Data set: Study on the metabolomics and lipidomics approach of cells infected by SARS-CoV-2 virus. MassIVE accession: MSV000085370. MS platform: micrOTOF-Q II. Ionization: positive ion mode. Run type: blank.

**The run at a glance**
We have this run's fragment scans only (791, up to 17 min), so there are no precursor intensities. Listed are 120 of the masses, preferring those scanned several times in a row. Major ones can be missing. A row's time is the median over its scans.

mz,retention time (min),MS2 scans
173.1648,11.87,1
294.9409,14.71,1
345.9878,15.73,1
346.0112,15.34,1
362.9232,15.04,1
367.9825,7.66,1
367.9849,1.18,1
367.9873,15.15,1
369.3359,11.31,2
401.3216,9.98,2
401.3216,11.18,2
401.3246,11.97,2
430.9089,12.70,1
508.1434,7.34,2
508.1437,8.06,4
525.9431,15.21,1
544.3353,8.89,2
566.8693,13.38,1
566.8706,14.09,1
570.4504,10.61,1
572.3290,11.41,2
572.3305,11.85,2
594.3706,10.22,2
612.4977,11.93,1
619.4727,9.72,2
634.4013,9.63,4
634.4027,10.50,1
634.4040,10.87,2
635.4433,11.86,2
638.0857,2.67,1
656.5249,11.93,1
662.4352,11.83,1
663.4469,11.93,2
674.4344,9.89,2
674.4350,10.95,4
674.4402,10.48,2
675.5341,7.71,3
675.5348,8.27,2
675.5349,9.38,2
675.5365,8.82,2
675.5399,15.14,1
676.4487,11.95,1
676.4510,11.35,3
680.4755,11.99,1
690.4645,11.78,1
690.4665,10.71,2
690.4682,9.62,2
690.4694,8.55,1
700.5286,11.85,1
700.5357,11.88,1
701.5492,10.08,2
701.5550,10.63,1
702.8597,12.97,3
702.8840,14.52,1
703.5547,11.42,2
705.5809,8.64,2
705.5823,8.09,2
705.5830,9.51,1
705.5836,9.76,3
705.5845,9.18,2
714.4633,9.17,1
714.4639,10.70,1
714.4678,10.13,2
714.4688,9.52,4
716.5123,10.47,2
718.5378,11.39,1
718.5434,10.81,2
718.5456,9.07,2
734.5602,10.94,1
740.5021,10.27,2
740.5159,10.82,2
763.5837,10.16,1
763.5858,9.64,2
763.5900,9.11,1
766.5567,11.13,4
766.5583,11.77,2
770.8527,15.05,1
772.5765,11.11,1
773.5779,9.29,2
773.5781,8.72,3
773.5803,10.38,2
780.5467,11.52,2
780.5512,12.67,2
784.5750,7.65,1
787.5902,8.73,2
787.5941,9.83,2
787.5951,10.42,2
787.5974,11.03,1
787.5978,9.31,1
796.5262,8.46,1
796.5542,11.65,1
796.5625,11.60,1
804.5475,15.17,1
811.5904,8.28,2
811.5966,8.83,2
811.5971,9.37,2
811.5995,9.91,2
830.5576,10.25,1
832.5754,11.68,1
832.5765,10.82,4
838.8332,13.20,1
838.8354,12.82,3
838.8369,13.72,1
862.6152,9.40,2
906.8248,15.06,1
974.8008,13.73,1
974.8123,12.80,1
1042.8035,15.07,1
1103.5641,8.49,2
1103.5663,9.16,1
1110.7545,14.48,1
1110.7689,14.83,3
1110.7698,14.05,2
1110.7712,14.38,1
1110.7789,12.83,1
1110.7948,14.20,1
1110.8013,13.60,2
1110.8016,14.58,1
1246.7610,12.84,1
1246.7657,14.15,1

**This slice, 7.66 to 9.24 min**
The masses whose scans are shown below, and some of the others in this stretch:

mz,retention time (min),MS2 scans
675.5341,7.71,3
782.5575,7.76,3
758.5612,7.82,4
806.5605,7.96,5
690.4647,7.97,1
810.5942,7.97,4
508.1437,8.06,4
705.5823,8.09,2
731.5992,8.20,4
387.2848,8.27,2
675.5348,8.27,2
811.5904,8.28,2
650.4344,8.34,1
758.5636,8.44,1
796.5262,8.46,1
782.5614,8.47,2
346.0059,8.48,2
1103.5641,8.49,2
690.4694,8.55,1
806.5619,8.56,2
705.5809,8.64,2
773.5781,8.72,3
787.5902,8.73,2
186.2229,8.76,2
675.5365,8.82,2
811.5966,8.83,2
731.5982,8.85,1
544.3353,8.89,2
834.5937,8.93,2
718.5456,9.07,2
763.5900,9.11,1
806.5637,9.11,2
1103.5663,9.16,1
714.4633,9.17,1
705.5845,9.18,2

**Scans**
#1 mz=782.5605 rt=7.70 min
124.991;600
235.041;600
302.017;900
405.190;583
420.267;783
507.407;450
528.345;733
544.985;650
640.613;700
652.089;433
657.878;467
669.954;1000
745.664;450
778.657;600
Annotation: Tentative composition C44H81NO8P+. A better scan would help confirm this.

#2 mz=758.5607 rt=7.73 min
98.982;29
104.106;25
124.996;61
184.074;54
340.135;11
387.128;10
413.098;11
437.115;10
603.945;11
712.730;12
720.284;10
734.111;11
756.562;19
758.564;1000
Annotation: Tentative composition C42H81NO8P+.

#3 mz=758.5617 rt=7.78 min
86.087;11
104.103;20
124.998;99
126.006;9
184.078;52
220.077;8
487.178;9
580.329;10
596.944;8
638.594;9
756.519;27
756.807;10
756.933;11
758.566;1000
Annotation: Tentative composition C42H81NO8P+.

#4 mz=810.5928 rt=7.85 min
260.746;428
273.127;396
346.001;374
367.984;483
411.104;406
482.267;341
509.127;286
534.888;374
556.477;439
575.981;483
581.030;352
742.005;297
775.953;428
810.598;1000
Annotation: Tentative composition C46H85NO8P+.

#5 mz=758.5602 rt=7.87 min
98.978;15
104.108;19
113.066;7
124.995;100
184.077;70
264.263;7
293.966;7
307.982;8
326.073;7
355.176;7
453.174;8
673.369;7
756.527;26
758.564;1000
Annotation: The ion is C42H81NO8P+.

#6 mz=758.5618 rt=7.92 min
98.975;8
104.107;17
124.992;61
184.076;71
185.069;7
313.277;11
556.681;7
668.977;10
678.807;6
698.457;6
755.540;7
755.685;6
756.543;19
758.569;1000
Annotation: Tentative composition C42H81NO8P+. A better scan would help confirm this.

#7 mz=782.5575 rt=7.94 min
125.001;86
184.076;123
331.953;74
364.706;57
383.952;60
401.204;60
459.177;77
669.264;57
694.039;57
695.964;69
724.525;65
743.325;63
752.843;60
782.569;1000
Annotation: Tentative composition C44H81NO8P+. A better scan would help confirm this.

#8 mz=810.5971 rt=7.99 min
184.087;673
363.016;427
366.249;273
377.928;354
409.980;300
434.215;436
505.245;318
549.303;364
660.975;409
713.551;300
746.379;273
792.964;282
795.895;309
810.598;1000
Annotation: Tentative composition C46H85NO8P+. A better scan would help confirm this. Some main peaks are unassigned, so the spectrum may be mixed.

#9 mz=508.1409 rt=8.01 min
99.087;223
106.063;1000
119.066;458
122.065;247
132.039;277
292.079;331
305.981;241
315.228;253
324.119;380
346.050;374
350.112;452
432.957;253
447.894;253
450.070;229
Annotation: Tentative composition C23H26NO12+. Some main peaks are unassigned, so the spectrum may be mixed.

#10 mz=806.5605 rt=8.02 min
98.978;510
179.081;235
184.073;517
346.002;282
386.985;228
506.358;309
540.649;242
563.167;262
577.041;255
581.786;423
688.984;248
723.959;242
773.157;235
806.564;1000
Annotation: [M+H]+ of PC 38:6, C46H80NO8P (rule-based lipid annotation).
Peak formulas, by exact mass: m/z 179.081 C7H16O3P+; m/z 184.073 C5H15NO4P+; m/z 506.358 C26H53NO6P+; m/z 806.564 precursor

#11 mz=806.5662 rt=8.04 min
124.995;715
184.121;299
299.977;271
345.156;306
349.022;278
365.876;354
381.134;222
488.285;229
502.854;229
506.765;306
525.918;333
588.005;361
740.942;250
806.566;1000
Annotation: Tentative composition C46H81NO8P+. A better scan would help confirm this. Some main peaks are unassigned, so the spectrum may be mixed.

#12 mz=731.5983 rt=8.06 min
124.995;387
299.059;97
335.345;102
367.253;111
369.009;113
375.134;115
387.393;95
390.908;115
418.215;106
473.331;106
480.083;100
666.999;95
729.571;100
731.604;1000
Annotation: Tentative composition C41H84N2O6P+. A better scan would help confirm this.

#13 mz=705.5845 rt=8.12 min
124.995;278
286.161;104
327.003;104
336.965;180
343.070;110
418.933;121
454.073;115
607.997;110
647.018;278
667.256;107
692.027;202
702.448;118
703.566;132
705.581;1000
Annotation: Tentative composition C39H82N2O6P+.

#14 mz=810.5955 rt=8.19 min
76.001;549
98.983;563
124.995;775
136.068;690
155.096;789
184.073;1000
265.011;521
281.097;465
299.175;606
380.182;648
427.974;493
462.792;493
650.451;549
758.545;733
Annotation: [M+H]+ of PC 38:4, C46H84NO8P (rule-based lipid annotation).
Peak formulas, by exact mass: m/z 98.983 H4O4P+; m/z 184.073 C5H15NO4P+; m/z 299.175 C16H28O3P+; m/z 650.451 C37H65NO6P+; m/z 758.545 C45H77NO6P+

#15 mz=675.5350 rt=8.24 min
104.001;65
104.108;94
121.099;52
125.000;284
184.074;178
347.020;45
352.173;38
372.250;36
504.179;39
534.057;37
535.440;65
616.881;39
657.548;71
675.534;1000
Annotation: [M+H]+ of SM 32:1;O2, C37H75N2O6P (rule-based lipid annotation).
Peak formulas, by exact mass: m/z 125.000 C2H6O4P+; m/z 372.250 C16H39NO6P+; m/z 675.534 precursor

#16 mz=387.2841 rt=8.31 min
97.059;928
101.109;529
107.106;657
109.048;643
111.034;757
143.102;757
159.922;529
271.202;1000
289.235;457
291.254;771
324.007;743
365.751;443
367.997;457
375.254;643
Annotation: Tentative composition C25H39O3+. A better scan would help confirm this. Some main peaks are unassigned, so the spectrum may be mixed.

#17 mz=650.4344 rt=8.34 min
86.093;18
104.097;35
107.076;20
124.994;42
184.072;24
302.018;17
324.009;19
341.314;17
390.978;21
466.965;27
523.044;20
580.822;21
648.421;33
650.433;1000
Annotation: Tentative composition C33H65NO9P+.

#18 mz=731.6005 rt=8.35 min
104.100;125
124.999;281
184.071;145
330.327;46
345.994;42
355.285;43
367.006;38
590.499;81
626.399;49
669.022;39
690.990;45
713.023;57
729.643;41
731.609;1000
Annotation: Fragments are those of a sphingomyelin. Mass fits SM 36:1;O2, C41H83N2O6P, as [M+H]+.
Peak formulas, by exact mass: m/z 124.999 C2H6O4P+; m/z 731.609 precursor

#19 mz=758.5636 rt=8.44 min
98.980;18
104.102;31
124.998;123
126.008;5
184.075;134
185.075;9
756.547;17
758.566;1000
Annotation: The ion is C42H81NO8P+. A better scan would help confirm this.

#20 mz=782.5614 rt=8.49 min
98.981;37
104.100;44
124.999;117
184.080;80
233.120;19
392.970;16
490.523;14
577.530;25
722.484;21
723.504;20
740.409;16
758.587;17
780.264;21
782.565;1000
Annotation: A weak lead: PC 36:4, C44H80NO8P, [M+H]+.

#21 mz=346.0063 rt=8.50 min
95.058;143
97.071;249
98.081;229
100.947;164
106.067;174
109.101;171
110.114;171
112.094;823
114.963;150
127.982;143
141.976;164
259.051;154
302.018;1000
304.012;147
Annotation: Precursor loses CO2 to 302.018. Fragments with one fitting formula: 109.101 C8H13+.

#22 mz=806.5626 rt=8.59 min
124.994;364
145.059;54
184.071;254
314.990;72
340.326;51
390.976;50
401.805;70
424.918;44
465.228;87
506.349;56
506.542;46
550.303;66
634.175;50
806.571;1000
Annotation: Level 3: PC 38:6 | C46H80NO8P | [M+H]+.
Peak formulas, by exact mass: m/z 465.228 C24H36NO6P+•; m/z 506.349 C30H51O4P+•; m/z 550.303 C30H47O7P+•; m/z 806.571 precursor

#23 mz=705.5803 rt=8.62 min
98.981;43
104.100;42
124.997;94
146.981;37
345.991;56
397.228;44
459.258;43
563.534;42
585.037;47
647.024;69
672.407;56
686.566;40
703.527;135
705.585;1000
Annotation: Tentative composition C39H82N2O6P+. A better scan would help confirm this.

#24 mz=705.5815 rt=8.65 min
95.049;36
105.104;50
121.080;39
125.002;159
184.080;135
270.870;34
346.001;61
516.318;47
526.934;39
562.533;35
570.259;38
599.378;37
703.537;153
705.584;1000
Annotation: Tentative composition C39H82N2O6P+. A better scan would help confirm this.

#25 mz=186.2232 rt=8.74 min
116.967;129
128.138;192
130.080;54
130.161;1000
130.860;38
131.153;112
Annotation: Precursor loses C4H8 to 130.161.

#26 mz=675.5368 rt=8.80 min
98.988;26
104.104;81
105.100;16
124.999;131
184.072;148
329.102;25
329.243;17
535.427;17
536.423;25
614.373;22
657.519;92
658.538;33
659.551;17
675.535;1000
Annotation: Fragments are those of a sphingomyelin. Mass fits SM 32:1;O2, C37H75N2O6P, as [M+H]+.
Peak formulas, by exact mass: m/z 124.999 C2H6O4P+; m/z 184.072 C5H15NO4P+; m/z 675.535 precursor

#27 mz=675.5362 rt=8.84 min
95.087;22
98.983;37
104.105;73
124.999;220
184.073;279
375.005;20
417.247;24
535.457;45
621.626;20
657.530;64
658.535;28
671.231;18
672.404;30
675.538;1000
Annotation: Lipid: SM 32:1;O2 (C37H75N2O6P, [M+H]+).
Peak formulas, by exact mass: m/z 98.983 H4O4P+; m/z 104.105 C5H14NO+; m/z 124.999 C2H6O4P+; m/z 184.073 C5H15NO4P+; m/z 657.530 C37H74N2O5P+; m/z 675.538 precursor

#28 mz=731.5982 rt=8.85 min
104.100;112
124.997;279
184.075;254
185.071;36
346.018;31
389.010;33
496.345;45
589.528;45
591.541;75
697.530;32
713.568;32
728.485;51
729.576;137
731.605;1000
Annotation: Tentative composition C41H84N2O6P+.
Peak formulas, by exact mass: m/z 124.997 C4HN2O3+; m/z 184.075 C12H10NO+; m/z 589.528 C35H74O4P+; m/z 731.605 precursor

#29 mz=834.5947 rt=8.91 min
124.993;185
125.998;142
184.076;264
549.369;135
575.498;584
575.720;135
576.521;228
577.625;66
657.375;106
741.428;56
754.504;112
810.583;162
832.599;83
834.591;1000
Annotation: Probably PC 40:6, C48H84NO8P, as [M+H]+.
Peak formulas, by exact mass: m/z 184.076 C12H10NO+; m/z 549.369 C32H54O5P+; m/z 575.498 C37H67O4+; m/z 577.625 C40H81O+; m/z 834.591 precursor

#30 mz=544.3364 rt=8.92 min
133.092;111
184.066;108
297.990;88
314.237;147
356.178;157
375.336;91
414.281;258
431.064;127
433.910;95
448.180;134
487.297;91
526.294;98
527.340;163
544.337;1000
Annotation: Tentative composition C28H51NO7P+. A better scan would help confirm this.

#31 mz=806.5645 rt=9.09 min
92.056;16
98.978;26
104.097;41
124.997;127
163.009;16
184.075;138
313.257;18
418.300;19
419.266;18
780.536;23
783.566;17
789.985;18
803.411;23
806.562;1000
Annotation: C46H81NO8P+; most likely C46H80NO8P as [M+H]+. No structure assigned.

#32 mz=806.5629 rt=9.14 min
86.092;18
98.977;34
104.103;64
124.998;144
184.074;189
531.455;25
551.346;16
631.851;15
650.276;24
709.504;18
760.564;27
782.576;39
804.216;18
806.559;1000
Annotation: Fragments are those of a phosphatidylcholine. Mass fits PC 38:6, C46H80NO8P, as [M+H]+. Sum composition; the individual chains are not resolved.
Peak formulas, by exact mass: m/z 124.998 C2H6O4P+; m/z 531.455 C38H59O+; m/z 551.346 C31H52O6P+; m/z 806.559 precursor

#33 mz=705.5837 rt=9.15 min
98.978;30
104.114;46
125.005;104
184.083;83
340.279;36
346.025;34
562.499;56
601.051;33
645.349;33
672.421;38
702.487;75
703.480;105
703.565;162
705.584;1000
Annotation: Tentative composition C39H82N2O6P+. A better scan would help confirm this.

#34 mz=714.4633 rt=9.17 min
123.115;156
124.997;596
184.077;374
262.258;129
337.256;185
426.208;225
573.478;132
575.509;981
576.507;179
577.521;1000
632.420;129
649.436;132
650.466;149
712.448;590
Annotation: Tentative composition C38H69NO9P+.

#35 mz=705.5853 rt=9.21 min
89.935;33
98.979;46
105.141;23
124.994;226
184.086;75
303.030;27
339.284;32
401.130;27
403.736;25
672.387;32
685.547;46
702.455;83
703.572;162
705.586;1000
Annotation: Tentative composition C39H82N2O6P+.

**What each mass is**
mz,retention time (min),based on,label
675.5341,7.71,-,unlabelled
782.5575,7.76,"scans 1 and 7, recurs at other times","tentatively C44H81NO8P+ (perhaps background, or a peak's tail)"
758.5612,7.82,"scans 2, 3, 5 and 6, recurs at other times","tentatively C42H81NO8P+ (perhaps background, or a peak's tail)"
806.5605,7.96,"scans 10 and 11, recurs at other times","PC 38:6, C46H80NO8P [M+H]+ (perhaps background, or a peak's tail)"
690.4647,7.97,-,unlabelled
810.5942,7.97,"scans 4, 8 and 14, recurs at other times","PC 38:4, C46H84NO8P [M+H]+ (perhaps background, or a peak's tail)"
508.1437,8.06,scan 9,tentatively C23H26NO12+ (the spectrum may be mixed)
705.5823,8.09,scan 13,tentatively C39H82N2O6P+
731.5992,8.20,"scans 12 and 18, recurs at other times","SM 36:1;O2, C41H83N2O6P [M+H]+ (perhaps background, or a peak's tail)"
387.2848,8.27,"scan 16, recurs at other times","tentatively C25H39O3+ (the spectrum may be mixed) (perhaps background, or a peak's tail)"
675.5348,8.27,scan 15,"SM 32:1;O2, C37H75N2O6P [M+H]+"
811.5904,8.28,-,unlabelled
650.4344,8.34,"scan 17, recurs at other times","tentatively C33H65NO9P+ (perhaps background, or a peak's tail)"
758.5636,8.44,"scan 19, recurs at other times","probably C42H81NO8P+ (perhaps background, or a peak's tail)"
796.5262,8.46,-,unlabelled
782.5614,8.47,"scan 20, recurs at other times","tentatively PC 36:4, C44H80NO8P [M+H]+ (perhaps background, or a peak's tail)"
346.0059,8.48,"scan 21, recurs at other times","unlabelled (perhaps background, or a peak's tail)"
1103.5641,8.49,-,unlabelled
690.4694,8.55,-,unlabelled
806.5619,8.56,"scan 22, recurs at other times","PC 38:6, C46H80NO8P [M+H]+ (perhaps background, or a peak's tail)"
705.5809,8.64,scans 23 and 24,tentatively C39H82N2O6P+
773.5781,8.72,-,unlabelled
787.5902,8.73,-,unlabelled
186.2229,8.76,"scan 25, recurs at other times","unlabelled (perhaps background, or a peak's tail)"
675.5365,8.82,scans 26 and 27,"SM 32:1;O2, C37H75N2O6P [M+H]+"
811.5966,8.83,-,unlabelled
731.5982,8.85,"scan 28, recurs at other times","tentatively C41H84N2O6P+ (perhaps background, or a peak's tail)"
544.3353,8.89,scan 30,tentatively C28H51NO7P+
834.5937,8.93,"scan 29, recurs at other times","likely PC 40:6, C48H84NO8P [M+H]+ (perhaps background, or a peak's tail)"
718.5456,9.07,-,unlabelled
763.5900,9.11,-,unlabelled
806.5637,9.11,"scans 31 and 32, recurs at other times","PC 38:6, C46H80NO8P [M+H]+ (perhaps background, or a peak's tail)"
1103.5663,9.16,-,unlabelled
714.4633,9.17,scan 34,tentatively C38H69NO9P+
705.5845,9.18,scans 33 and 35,tentatively C39H82N2O6P+